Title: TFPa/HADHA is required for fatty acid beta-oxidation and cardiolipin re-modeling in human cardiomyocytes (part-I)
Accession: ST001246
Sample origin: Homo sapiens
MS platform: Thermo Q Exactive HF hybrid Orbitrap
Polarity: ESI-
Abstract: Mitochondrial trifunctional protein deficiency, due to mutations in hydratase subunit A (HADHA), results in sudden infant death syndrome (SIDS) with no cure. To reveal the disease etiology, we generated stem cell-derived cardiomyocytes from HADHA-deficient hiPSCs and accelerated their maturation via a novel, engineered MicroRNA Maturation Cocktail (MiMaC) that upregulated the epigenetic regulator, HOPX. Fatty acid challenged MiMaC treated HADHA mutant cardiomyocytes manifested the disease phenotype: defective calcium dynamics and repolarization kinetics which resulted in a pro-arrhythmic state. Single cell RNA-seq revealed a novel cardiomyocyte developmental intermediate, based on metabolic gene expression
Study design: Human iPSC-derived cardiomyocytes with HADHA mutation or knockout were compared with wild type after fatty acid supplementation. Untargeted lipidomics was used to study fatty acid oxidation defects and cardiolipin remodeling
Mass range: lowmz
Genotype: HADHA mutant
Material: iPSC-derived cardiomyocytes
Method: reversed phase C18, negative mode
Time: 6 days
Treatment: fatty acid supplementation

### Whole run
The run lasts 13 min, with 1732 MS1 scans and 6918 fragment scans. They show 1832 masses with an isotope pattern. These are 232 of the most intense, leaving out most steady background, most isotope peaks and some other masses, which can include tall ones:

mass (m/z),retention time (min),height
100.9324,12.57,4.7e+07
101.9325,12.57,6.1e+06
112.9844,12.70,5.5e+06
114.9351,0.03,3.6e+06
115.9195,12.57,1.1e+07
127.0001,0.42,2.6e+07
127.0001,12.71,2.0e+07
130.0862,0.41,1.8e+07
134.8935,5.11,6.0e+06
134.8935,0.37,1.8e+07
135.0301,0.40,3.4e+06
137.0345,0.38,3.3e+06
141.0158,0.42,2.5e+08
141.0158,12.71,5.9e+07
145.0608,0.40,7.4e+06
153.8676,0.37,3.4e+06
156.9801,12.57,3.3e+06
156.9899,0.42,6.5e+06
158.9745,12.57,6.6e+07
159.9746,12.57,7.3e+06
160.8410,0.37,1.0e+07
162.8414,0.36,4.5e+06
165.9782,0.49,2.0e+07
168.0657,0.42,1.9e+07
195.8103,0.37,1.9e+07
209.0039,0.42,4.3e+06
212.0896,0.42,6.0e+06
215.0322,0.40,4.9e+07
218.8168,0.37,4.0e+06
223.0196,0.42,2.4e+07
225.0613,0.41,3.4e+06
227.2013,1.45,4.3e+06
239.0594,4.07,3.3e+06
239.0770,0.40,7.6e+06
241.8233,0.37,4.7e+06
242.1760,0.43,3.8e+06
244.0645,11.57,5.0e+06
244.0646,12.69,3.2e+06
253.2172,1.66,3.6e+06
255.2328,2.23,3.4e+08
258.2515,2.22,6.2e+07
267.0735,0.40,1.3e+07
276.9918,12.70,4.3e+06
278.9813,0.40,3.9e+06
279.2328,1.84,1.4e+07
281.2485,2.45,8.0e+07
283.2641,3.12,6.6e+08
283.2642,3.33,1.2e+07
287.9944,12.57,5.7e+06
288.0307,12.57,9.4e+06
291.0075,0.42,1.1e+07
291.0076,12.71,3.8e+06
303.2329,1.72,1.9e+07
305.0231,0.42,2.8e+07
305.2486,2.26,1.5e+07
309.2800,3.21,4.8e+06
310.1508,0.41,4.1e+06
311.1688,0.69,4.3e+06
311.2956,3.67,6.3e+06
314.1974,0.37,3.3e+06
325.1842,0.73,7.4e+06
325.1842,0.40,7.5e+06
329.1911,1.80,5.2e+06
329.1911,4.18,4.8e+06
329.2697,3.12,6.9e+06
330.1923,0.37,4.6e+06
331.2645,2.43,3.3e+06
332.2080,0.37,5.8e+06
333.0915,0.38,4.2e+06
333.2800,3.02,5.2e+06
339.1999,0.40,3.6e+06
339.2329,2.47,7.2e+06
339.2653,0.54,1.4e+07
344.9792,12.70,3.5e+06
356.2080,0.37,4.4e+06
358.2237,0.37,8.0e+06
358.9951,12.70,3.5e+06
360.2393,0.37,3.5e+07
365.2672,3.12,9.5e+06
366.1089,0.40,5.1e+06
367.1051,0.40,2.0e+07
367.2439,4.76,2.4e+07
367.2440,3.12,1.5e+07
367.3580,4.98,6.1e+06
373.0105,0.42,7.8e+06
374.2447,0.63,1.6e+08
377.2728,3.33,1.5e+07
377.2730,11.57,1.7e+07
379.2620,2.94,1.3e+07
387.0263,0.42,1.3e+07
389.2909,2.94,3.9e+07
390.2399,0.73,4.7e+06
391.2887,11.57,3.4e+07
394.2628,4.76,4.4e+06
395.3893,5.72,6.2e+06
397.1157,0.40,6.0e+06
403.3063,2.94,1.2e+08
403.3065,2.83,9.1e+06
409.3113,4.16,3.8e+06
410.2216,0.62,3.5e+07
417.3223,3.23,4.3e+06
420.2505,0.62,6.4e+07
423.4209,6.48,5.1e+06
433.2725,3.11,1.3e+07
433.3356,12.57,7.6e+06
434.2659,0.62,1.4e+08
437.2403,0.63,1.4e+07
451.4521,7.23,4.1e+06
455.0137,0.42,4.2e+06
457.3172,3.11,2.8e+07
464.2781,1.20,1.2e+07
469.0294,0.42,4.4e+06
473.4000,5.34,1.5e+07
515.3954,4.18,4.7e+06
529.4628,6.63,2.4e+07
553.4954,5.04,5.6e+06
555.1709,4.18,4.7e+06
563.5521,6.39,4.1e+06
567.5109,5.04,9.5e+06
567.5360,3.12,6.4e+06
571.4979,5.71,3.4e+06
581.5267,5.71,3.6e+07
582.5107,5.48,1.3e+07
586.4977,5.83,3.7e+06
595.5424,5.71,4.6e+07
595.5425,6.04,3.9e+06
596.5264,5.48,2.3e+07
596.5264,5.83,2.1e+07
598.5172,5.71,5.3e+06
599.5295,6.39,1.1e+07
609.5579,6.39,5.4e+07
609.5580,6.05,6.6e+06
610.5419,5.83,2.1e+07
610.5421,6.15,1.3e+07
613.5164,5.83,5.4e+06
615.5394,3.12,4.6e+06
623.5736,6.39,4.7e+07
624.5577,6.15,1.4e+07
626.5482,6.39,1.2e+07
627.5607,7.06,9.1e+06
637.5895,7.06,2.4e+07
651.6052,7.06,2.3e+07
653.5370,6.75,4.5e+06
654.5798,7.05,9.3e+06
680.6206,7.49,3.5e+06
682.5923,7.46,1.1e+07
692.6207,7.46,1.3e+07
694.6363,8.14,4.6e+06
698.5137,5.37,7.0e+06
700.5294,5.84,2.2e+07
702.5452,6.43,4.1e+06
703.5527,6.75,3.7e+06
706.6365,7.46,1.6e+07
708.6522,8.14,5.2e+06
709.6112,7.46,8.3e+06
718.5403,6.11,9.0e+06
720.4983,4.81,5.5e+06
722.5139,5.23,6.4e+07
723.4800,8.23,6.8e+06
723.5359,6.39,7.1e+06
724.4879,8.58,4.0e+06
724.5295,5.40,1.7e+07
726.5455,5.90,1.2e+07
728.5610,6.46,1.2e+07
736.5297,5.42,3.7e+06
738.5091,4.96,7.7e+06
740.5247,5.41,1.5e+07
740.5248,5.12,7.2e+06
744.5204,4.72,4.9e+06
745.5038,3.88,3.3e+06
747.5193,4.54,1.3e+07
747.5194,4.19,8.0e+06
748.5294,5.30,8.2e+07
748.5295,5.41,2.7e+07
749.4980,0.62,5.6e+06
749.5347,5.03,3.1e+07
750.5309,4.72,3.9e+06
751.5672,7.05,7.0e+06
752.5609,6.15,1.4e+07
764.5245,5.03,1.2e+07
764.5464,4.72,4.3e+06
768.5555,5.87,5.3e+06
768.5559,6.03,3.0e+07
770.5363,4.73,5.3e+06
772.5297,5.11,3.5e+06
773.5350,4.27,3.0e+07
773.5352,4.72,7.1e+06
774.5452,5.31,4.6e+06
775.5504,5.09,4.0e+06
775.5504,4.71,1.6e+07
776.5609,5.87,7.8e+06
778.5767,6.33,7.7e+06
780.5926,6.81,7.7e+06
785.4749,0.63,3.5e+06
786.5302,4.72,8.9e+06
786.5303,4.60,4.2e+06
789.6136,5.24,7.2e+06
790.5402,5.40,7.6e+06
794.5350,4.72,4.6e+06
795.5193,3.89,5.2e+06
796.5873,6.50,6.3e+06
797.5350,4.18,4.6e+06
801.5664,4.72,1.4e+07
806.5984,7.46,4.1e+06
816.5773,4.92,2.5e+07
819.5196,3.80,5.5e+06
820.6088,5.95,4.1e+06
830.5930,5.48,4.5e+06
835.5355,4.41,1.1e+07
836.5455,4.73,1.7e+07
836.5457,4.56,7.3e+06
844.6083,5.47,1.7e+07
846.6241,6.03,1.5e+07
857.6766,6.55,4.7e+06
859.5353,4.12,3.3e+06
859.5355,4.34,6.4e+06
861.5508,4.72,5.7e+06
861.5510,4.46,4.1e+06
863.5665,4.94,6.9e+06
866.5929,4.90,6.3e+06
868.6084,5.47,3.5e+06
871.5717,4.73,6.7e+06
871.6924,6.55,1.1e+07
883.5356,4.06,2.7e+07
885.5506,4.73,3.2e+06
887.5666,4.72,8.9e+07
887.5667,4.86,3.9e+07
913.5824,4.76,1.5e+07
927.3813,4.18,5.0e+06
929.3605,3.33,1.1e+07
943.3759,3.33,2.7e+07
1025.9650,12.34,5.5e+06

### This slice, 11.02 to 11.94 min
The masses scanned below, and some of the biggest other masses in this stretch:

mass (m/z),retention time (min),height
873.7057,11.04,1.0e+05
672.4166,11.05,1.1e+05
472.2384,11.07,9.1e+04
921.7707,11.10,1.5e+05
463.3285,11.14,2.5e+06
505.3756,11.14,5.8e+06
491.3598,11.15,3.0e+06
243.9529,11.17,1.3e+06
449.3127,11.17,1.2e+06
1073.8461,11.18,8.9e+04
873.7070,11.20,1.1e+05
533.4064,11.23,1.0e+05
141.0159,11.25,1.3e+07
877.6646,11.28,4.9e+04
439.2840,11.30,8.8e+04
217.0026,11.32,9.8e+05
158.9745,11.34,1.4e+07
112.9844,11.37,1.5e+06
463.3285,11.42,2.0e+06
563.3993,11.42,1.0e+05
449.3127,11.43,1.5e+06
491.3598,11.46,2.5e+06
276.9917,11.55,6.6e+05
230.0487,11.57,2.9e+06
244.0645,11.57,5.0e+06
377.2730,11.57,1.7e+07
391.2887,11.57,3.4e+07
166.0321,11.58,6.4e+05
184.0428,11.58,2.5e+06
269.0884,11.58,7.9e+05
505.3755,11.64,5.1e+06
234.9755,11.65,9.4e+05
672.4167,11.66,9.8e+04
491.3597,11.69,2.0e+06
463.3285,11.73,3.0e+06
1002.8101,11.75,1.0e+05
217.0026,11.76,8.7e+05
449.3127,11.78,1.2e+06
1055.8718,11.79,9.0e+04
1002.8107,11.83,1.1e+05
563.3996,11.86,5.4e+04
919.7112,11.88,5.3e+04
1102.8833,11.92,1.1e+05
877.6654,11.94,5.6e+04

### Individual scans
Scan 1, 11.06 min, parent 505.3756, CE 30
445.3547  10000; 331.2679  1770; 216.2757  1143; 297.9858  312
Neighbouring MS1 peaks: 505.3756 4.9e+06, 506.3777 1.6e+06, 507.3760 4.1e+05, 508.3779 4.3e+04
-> Tentative composition C27H53O8-. This scan alone may not settle the call.

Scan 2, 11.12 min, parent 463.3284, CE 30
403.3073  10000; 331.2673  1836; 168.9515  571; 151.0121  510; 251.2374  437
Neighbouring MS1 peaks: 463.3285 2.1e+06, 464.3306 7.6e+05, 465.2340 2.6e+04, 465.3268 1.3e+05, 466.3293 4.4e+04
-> Tentative composition C24H47O8-.
Chance of each structure for C22H44O6 [M+CH3COO]-: 2-hexadecoxy-6-(hydroxymethyl)oxane-3,4,5-triol, CCCCCCCCCCCCCCCCOC1OC(CO)C(O)C(O)C1O: 0.22; none of these: 0.78
Annotated peaks: 403.3073 = C22H43O6- (C2H4O2 lost); 251.2374 = C17H31O-

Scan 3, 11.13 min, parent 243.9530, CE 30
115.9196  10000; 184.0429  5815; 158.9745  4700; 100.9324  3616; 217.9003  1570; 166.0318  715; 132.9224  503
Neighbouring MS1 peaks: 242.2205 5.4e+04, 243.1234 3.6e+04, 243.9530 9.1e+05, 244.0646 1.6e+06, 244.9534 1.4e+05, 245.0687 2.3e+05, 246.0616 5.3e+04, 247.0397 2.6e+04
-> Reads as inorganic or metal-containing ion. The spectrum may be mixed.

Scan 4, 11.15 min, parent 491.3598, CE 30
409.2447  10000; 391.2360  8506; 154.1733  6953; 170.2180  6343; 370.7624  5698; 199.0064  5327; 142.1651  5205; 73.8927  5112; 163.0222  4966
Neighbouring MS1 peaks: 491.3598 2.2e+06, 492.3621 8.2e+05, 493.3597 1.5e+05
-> Tentative composition C26H51O8-. This scan alone may not settle the call. Some main peaks are unassigned, so the spectrum may be mixed.

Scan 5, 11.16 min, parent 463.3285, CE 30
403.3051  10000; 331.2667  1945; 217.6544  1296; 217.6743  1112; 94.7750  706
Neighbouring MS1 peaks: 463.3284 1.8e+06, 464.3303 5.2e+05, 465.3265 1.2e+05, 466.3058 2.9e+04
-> The ion is C24H47O8-. This scan alone may not settle the call.

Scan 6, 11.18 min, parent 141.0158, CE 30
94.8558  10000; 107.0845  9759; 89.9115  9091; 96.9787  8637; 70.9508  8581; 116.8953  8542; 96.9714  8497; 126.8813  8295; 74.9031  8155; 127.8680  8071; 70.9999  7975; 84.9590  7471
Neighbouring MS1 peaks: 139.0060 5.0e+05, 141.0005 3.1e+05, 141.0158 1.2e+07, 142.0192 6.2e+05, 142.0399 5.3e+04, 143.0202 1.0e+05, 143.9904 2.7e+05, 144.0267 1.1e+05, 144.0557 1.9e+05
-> Reads as inorganic or metal-containing ion.

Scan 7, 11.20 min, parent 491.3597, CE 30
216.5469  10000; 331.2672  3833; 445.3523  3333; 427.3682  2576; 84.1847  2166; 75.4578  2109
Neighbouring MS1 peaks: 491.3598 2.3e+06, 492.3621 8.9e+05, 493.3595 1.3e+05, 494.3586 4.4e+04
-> Tentative composition C26H51O8-. This scan alone may not settle the call. Some main peaks are unassigned, so the spectrum may be mixed.

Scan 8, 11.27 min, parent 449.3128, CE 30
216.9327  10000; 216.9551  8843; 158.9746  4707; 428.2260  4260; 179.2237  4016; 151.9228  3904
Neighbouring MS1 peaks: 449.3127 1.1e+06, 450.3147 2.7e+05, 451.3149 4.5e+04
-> Tentative composition C23H45O8-. This scan alone may not settle the call. Some main peaks are unassigned, so the spectrum may be mixed.

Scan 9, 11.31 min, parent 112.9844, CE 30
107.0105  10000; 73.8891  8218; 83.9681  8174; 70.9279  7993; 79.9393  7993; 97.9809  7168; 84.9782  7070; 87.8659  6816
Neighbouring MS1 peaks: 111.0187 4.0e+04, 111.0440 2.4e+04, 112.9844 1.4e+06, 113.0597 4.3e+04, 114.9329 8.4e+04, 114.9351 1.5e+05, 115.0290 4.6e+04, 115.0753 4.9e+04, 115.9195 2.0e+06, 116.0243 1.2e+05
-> Reads as inorganic or metal-containing ion.

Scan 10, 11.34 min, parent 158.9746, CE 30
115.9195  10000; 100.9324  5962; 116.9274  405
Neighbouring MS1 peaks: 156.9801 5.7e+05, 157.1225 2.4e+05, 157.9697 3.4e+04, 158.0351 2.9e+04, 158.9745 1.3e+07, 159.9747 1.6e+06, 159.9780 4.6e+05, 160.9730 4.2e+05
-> Reads as inorganic or metal-containing ion.

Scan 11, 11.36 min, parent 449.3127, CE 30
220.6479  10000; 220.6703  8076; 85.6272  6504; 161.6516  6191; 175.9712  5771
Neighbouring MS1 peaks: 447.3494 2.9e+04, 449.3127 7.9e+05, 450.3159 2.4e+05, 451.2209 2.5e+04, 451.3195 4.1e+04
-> Tentative composition C23H45O8-. This scan alone may not settle the call. Some main peaks are unassigned, so the spectrum may be mixed.

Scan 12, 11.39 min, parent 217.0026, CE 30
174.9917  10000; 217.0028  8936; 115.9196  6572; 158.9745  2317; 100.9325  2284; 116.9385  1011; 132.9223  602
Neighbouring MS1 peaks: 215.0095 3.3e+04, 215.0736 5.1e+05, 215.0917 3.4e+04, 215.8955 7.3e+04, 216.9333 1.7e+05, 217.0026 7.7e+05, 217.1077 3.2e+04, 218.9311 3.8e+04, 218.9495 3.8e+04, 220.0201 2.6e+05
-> Reads as inorganic or metal-containing ion.

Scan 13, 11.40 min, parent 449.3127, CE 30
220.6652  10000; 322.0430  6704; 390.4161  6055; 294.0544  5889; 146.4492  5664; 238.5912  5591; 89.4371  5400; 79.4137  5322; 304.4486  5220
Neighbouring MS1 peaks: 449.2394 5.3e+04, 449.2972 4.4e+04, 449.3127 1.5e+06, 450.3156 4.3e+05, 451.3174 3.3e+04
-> Tentative composition C23H45O8-. This scan alone may not settle the call. Some main peaks are unassigned, so the spectrum may be mixed.

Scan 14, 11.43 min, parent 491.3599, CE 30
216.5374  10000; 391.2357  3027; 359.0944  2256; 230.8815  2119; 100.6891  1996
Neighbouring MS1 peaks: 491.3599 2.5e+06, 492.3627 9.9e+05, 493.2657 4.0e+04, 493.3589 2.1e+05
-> Tentative composition C26H51O8-. This scan alone may not settle the call. Some main peaks are unassigned, so the spectrum may be mixed.

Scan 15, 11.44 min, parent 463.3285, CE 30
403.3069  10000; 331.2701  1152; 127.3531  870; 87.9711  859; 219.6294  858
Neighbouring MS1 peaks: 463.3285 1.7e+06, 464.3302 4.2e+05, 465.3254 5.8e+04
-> Tentative composition C24H47O8-.
Chance of each structure for C22H44O6 [M+CH3COO]-: 2-hexadecoxy-6-(hydroxymethyl)oxane-3,4,5-triol, CCCCCCCCCCCCCCCCOC1OC(CO)C(O)C(O)C1O: 0.22; none of these: 0.78
Annotated peaks: 403.3069 = C22H43O6- (C2H4O2 lost)

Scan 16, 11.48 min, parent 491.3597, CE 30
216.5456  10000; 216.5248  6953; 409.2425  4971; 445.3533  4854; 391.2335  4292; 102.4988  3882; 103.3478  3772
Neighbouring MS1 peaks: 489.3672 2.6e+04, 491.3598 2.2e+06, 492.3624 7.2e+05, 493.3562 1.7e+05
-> Tentative composition C26H51O8-. Some main peaks are unassigned, so the spectrum may be mixed.

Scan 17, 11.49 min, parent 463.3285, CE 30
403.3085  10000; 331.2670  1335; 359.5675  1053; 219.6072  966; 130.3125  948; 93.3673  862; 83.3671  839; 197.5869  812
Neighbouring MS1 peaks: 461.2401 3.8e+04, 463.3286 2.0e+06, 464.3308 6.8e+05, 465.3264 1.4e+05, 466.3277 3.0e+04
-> Tentative composition C24H47O8-. This scan alone may not settle the call.

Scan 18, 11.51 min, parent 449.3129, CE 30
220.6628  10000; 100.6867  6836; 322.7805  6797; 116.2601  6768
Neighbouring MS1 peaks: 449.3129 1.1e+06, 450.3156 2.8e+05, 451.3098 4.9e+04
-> Tentative composition C23H45O8-. This scan alone may not settle the call. Some main peaks are unassigned, so the spectrum may be mixed.

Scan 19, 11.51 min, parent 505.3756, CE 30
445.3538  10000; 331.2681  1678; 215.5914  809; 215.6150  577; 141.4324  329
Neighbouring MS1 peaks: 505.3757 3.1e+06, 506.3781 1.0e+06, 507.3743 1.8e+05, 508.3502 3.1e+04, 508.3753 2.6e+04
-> The ion is C27H53O8-. This scan alone may not settle the call.
Annotated peaks: 445.3538 = C25H49O6- (C2H4O2 lost)

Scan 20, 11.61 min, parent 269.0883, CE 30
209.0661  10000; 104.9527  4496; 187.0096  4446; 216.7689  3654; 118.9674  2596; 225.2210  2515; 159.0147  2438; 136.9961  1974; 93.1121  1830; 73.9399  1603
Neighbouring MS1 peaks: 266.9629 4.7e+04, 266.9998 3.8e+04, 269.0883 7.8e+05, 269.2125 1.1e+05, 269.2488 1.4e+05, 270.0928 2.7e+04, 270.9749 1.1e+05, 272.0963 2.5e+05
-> Tentative composition C9H17O9-. This scan alone may not settle the call.

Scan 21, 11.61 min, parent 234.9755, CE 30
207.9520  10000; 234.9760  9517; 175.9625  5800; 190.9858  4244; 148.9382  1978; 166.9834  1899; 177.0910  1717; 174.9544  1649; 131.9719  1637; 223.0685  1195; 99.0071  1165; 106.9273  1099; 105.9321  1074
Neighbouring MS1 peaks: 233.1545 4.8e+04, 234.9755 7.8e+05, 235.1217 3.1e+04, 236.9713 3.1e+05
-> Reads as inorganic or metal-containing ion.

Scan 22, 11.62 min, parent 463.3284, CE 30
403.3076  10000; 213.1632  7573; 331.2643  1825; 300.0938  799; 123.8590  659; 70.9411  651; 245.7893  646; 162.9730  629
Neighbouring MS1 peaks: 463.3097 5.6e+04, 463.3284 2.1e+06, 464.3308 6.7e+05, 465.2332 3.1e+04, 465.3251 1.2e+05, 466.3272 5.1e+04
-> The ion is C24H47O8-. This scan alone may not settle the call.
Chance of each structure for C22H44O6 [M+CH3COO]-: 2-hexadecoxy-6-(hydroxymethyl)oxane-3,4,5-triol, CCCCCCCCCCCCCCCCOC1OC(CO)C(O)C(O)C1O: 0.18; none of these: 0.82
Annotated peaks: 403.3076 = C22H43O6- (C2H4O2 lost); 331.2643 = C22H35O2-

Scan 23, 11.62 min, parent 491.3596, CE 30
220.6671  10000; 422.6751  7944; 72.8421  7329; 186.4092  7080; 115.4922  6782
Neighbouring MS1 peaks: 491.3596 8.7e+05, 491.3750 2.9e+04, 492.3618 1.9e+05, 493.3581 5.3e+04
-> Tentative composition C26H51O8-. This scan alone may not settle the call. Some main peaks are unassigned, so the spectrum may be mixed.

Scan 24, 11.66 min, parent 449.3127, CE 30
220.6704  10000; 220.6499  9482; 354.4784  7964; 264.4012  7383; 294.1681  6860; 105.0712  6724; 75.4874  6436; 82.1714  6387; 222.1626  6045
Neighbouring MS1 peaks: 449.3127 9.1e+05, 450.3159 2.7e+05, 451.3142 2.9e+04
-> Tentative composition C23H45O8-. This scan alone may not settle the call. Some main peaks are unassigned, so the spectrum may be mixed.

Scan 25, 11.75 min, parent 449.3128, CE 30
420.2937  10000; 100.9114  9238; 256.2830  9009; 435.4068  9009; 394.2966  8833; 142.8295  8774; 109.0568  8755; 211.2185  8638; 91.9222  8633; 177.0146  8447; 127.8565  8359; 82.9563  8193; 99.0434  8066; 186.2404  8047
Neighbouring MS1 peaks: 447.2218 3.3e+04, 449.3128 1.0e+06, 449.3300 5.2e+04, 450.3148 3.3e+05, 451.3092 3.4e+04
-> Tentative composition C23H45O8-. This scan alone may not settle the call. Some main peaks are unassigned, so the spectrum may be mixed.

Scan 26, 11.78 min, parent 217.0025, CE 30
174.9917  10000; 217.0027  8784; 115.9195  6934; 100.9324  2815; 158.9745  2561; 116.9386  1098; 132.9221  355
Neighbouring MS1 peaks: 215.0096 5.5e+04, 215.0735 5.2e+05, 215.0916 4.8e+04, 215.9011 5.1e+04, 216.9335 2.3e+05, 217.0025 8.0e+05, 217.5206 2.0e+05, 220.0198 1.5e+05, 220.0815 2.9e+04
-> Reads as inorganic or metal-containing ion.

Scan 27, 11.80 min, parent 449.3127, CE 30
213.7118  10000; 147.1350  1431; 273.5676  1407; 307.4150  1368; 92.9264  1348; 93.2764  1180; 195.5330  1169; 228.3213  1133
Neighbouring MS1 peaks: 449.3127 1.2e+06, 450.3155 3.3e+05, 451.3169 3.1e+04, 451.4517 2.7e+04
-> Tentative composition C23H45O8-. This scan alone may not settle the call. Some main peaks are unassigned, so the spectrum may be mixed.

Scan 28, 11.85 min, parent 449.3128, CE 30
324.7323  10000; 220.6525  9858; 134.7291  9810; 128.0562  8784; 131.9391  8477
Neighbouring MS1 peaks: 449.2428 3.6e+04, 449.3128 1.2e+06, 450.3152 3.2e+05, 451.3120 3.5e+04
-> Tentative composition C23H45O8-. This scan alone may not settle the call. Some main peaks are unassigned, so the spectrum may be mixed.

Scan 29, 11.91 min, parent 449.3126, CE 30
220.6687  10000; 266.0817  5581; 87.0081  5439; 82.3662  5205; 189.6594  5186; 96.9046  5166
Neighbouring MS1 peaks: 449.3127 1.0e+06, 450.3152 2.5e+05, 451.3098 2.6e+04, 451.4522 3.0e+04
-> Tentative composition C23H45O8-. This scan alone may not settle the call. Some main peaks are unassigned, so the spectrum may be mixed.

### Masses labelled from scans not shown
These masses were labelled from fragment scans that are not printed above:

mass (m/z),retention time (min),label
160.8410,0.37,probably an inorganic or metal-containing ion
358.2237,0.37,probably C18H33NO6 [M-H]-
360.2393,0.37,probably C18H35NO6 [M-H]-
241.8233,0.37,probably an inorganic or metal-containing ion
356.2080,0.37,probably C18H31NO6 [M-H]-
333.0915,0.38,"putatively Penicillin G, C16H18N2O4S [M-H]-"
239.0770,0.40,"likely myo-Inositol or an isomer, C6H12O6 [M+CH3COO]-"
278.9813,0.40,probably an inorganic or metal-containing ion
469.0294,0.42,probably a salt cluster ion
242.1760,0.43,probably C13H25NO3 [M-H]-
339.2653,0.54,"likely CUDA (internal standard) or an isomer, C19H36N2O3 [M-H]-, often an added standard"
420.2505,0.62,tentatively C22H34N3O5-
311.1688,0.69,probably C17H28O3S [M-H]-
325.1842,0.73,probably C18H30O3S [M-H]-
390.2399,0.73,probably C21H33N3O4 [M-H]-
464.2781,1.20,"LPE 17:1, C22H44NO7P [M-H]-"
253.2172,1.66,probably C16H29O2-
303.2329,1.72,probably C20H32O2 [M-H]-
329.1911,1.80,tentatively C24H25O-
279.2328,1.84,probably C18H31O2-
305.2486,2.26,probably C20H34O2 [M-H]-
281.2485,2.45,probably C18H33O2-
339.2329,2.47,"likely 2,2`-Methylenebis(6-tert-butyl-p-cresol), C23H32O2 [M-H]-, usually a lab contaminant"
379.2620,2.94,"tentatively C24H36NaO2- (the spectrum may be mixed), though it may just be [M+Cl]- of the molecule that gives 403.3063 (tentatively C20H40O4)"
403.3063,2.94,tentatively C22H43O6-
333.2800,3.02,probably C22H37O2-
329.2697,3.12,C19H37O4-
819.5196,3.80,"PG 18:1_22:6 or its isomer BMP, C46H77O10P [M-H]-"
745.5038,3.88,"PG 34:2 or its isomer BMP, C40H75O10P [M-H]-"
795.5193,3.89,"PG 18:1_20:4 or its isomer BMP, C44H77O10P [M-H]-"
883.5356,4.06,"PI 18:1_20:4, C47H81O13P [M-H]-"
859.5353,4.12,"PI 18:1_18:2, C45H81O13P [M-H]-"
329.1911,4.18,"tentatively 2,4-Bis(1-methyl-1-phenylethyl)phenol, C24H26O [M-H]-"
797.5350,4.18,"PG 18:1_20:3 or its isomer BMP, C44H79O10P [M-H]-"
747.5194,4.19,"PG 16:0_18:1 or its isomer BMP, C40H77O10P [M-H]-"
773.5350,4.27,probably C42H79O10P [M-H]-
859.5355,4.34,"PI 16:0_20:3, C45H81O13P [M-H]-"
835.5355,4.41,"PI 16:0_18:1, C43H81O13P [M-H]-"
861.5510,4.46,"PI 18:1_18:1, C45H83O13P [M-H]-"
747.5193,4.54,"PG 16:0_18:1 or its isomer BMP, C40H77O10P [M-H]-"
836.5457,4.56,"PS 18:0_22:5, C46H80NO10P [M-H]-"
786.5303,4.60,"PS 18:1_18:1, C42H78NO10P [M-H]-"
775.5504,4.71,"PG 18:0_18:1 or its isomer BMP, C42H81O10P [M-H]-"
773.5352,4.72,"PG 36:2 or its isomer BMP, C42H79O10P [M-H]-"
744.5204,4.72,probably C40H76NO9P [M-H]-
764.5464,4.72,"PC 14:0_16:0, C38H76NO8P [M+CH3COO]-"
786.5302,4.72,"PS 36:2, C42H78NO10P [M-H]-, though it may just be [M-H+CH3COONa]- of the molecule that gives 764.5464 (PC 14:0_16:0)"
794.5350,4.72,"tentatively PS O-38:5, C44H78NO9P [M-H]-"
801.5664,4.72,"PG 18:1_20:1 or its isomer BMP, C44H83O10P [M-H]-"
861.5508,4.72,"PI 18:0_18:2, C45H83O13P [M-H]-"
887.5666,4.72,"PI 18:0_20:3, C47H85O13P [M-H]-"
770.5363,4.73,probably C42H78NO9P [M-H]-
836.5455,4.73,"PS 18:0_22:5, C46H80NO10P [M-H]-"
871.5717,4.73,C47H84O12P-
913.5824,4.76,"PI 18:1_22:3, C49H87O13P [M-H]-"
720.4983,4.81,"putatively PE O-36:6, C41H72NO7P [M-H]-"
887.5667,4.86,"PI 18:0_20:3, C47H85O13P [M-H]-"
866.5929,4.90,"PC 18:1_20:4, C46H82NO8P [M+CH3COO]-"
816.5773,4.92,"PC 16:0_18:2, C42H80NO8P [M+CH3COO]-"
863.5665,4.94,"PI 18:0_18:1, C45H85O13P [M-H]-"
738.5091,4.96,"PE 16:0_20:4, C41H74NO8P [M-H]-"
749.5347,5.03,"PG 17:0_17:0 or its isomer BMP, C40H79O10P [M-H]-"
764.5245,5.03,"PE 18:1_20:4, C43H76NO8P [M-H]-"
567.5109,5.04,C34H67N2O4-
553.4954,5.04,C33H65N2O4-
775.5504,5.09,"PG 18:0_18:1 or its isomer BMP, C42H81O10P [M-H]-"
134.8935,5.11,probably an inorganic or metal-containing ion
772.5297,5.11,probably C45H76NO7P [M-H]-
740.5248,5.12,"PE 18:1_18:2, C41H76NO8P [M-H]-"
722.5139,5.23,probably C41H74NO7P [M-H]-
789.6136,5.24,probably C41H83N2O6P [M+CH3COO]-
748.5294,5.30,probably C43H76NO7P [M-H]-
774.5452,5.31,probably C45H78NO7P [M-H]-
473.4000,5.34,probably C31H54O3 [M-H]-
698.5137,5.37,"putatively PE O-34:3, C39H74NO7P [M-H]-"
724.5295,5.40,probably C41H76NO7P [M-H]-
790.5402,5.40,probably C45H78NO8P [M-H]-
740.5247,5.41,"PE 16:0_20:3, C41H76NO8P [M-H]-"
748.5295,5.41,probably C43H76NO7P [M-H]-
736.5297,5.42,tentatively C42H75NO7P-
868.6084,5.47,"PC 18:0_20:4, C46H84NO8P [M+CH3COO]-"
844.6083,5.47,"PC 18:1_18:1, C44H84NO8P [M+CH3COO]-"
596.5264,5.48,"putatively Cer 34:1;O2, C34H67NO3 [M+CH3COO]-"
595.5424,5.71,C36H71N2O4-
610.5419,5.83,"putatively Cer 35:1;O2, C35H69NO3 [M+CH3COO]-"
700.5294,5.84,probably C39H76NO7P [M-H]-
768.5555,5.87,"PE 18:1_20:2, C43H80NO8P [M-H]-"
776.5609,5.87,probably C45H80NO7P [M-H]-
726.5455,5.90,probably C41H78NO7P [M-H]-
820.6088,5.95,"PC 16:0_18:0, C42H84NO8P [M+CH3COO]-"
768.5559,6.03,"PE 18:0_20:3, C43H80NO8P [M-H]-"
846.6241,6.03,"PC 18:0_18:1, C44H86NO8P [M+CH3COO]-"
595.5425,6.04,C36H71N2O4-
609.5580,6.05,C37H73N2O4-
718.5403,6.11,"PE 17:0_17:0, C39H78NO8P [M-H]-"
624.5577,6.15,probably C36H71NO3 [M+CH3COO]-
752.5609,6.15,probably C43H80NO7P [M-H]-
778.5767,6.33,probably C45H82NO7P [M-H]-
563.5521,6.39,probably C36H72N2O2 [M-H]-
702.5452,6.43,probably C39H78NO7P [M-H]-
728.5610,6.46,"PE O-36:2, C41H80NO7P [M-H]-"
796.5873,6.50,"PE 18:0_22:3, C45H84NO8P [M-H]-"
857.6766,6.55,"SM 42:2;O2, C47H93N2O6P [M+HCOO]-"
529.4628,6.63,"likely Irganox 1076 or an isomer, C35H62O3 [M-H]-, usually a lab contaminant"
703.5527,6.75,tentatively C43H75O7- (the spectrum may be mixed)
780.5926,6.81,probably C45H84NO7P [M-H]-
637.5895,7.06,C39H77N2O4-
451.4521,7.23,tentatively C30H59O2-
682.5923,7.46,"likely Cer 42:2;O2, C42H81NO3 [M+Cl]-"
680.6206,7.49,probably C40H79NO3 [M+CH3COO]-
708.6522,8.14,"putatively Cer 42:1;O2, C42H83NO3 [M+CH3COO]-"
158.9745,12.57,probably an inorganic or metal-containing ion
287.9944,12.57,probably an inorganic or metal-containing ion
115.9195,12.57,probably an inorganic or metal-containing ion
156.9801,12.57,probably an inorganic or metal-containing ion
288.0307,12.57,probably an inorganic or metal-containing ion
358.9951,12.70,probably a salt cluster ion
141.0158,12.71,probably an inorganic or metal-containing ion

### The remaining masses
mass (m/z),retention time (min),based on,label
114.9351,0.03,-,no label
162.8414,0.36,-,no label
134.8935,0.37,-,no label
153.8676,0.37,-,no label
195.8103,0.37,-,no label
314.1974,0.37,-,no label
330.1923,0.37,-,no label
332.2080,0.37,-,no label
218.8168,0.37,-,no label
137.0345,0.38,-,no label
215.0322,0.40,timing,probably [M+Cl]- of the molecule that gives 239.0770 (likely myo-Inositol or an isomer)
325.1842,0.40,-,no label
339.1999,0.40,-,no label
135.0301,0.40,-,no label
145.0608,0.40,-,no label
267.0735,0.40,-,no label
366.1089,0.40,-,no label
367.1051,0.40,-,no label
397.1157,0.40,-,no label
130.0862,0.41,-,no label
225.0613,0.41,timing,probably [M+HCOO]- of the molecule that gives 239.0770 (likely myo-Inositol or an isomer)
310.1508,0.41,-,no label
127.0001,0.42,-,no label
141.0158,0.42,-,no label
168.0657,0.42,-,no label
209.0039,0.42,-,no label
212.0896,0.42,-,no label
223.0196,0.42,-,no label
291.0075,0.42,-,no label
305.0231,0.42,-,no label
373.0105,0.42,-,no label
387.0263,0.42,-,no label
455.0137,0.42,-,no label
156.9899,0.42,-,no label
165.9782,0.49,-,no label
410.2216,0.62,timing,probably [M+Cl]- of the molecule that gives 420.2505 (tentatively C21H33N3O3)
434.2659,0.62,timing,probably [M+CH3COO]- of the molecule that gives 420.2505 (tentatively C21H33N3O3)
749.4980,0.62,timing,probably [2M-H]- of the molecule that gives 420.2505 (tentatively C21H33N3O3)
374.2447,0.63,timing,probably [M-H]- of the molecule that gives 420.2505 (tentatively C21H33N3O3)
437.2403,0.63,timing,probably [M+NO3]- of the molecule that gives 420.2505 (tentatively C21H33N3O3)
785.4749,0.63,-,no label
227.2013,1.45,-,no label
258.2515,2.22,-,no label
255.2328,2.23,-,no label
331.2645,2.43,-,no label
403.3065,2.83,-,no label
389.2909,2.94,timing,probably [M+HCOO]- of the molecule that gives 403.3063 (tentatively C20H40O4)
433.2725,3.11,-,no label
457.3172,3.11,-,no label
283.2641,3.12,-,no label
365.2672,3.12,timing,probably [M-H+CH3COONa]- of the molecule that gives 329.2697 (C18H36O2)
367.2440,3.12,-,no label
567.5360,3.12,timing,probably [2M-H]- of the molecule that gives 329.2697 (C18H36O2)
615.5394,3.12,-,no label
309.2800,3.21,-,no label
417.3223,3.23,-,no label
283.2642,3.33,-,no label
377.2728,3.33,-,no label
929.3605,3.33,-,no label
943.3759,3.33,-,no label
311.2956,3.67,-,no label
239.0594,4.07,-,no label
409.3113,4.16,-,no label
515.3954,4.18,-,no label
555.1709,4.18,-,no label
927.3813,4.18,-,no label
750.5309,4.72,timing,probably [M+HCOO]- of the molecule that gives 764.5464 (PC 14:0_16:0)
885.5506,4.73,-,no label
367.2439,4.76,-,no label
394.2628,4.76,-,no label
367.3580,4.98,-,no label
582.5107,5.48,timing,probably [M+HCOO]- of the molecule that gives 596.5264 (putatively Cer 34:1;O2)
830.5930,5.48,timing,probably [M+HCOO]- of the molecule that gives 844.6083 (PC 18:1_18:1)
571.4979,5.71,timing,probably [M+Cl]- of the molecule that gives 595.5424 (C34H68N2O2)
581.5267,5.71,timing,probably [M+HCOO]- of the molecule that gives 595.5424 (C34H68N2O2)
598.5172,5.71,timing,probably [M+NO3]- of the molecule that gives 595.5424 (C34H68N2O2)
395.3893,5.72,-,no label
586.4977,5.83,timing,probably [M+Cl]- of the molecule that gives 610.5419 (putatively Cer 35:1;O2)
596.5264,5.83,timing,probably [M+HCOO]- of the molecule that gives 610.5419 (putatively Cer 35:1;O2)
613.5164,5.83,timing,probably [M+NO3]- of the molecule that gives 610.5419 (putatively Cer 35:1;O2)
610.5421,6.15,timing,probably [M+HCOO]- of the molecule that gives 624.5577 (C36H71NO3)
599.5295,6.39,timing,probably [M+Cl]- of the molecule that gives 563.5521 (C36H72N2O2)
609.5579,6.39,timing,probably [M+HCOO]- of the molecule that gives 563.5521 (C36H72N2O2)
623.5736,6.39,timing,probably [M+CH3COO]- of the molecule that gives 563.5521 (C36H72N2O2)
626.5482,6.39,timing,probably [M+NO3]- of the molecule that gives 563.5521 (C36H72N2O2)
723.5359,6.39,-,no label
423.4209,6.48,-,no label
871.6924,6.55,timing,probably [M+CH3COO]- of the molecule that gives 857.6766 (SM 42:2;O2)
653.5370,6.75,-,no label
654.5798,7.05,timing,probably [M+NO3]- of the molecule that gives 637.5895 (C38H76N2O2)
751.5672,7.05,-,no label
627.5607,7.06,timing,probably [M+Cl]- of the molecule that gives 637.5895 (C38H76N2O2)
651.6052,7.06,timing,probably [M+CH3COO]- of the molecule that gives 637.5895 (C38H76N2O2)
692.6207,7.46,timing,probably [M+HCOO]- of the molecule that gives 682.5923 (likely Cer 42:2;O2)
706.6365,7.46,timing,probably [M+CH3COO]- of the molecule that gives 682.5923 (likely Cer 42:2;O2)
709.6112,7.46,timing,probably [M+NO3]- of the molecule that gives 682.5923 (likely Cer 42:2;O2)
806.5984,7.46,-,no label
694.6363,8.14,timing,probably [M+HCOO]- of the molecule that gives 708.6522 (putatively Cer 42:1;O2)
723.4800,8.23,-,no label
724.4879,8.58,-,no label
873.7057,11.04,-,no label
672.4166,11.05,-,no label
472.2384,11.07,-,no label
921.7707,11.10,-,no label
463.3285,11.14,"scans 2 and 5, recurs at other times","tentatively C24H47O8- (perhaps background, or a peak's tail)"
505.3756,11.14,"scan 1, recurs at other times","tentatively C27H53O8- (perhaps background, or a peak's tail)"
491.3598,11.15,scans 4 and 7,tentatively C26H51O8- (the spectrum may be mixed)
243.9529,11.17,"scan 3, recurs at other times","probably an inorganic or metal-containing ion (perhaps background, or a peak's tail)"
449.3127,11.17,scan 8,tentatively C23H45O8- (the spectrum may be mixed)
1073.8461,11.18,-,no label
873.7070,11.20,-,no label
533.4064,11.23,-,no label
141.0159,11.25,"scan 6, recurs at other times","probably an inorganic or metal-containing ion (perhaps background, or a peak's tail)"
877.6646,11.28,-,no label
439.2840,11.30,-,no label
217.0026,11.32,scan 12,probably an inorganic or metal-containing ion
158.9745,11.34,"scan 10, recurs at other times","probably an inorganic or metal-containing ion (perhaps background, or a peak's tail)"
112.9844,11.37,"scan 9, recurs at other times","probably an inorganic or metal-containing ion (perhaps background, or a peak's tail)"
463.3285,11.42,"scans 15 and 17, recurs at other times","tentatively C24H47O8- (perhaps background, or a peak's tail)"
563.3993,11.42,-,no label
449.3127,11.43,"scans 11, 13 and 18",tentatively C23H45O8- (the spectrum may be mixed)
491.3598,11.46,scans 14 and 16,tentatively C26H51O8- (the spectrum may be mixed)
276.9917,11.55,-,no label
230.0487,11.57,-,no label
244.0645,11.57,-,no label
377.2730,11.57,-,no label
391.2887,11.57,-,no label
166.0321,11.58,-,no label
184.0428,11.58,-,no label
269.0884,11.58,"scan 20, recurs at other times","tentatively C9H17O9- (perhaps background, or a peak's tail)"
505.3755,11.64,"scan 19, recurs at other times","probably C27H53O8- (perhaps background, or a peak's tail)"
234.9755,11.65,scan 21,probably an inorganic or metal-containing ion
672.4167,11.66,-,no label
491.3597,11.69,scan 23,tentatively C26H51O8- (the spectrum may be mixed)
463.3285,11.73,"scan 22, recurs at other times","probably C24H47O8- (perhaps background, or a peak's tail)"
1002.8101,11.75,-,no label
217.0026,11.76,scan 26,probably an inorganic or metal-containing ion
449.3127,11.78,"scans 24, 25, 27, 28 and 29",tentatively C23H45O8- (the spectrum may be mixed)
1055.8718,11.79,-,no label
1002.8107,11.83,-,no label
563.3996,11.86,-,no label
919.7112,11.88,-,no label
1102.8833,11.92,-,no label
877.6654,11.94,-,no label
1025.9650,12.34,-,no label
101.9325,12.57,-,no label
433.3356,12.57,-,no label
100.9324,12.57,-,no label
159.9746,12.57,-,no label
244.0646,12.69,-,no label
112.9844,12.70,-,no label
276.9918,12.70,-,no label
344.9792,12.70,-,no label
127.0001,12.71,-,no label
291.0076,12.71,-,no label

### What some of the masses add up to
- At 0.40 min, 3 masses probably come from one molecule, likely myo-Inositol or an isomer (C6H12O6): 239.0770 [M+CH3COO]-, 225.0613 [M+HCOO]- and 215.0322 [M+Cl]-.
- At 0.62 min, 6 masses probably come from one molecule, C21H33N3O3: 420.2505 [M+HCOO]-, 374.2447 [M-H]-, 434.2659 [M+CH3COO]-, 410.2216 [M+Cl]-, 437.2403 [M+NO3]- and 749.4980 [2M-H]-.
- At 2.94 min, 2 masses probably come from one molecule, C20H40O4: 403.3063 [M+CH3COO]- and 389.2909 [M+HCOO]-.
- At 3.12 min, 3 masses probably come from one molecule, C18H36O2: 329.2697 [M+HCOO]-, 365.2672 [M-H+CH3COONa]- and 567.5360 [2M-H]-.
- At 4.72 min, 2 masses probably come from one molecule, PC 14:0_16:0 (C38H76NO8P): 764.5464 [M+CH3COO]- and 750.5309 [M+HCOO]-.
- At 5.47 min, 2 masses probably come from one molecule, PC 18:1_18:1 (C44H84NO8P): 844.6083 [M+CH3COO]- and 830.5930 [M+HCOO]-.
- At 5.48 min, 2 masses probably come from one molecule, putatively Cer 34:1;O2 (C34H67NO3): 596.5264 [M+CH3COO]- and 582.5107 [M+HCOO]-.
- At 5.71 min, 4 masses probably come from one molecule, C34H68N2O2: 595.5424 [M+CH3COO]-, 581.5267 [M+HCOO]-, 571.4979 [M+Cl]- and 598.5172 [M+NO3]-.
- At 5.83 min, 4 masses probably come from one molecule, putatively Cer 35:1;O2 (C35H69NO3): 610.5419 [M+CH3COO]-, 596.5264 [M+HCOO]-, 586.4977 [M+Cl]- and 613.5164 [M+NO3]-.
- At 6.15 min, 2 masses probably come from one molecule, C36H71NO3: 624.5577 [M+CH3COO]- and 610.5421 [M+HCOO]-.
- At 6.39 min, 5 masses probably come from one molecule, C36H72N2O2: 563.5521 [M-H]-, 609.5579 [M+HCOO]-, 623.5736 [M+CH3COO]-, 599.5295 [M+Cl]- and 626.5482 [M+NO3]-.
- At 6.55 min, 2 masses probably come from one molecule, SM 42:2;O2 (C47H93N2O6P): 857.6766 [M+HCOO]- and 871.6924 [M+CH3COO]-.
- At 7.06 min, 4 masses probably come from one molecule, C38H76N2O2: 637.5895 [M+HCOO]-, 651.6052 [M+CH3COO]-, 627.5607 [M+Cl]- and 654.5798 [M+NO3]-.
- At 7.46 min, 4 masses probably come from one molecule, likely Cer 42:2;O2 (C42H81NO3): 682.5923 [M+Cl]-, 692.6207 [M+HCOO]-, 706.6365 [M+CH3COO]- and 709.6112 [M+NO3]-.
- At 8.14 min, 2 masses probably come from one molecule, putatively Cer 42:1;O2 (C42H83NO3): 708.6522 [M+CH3COO]- and 694.6363 [M+HCOO]-.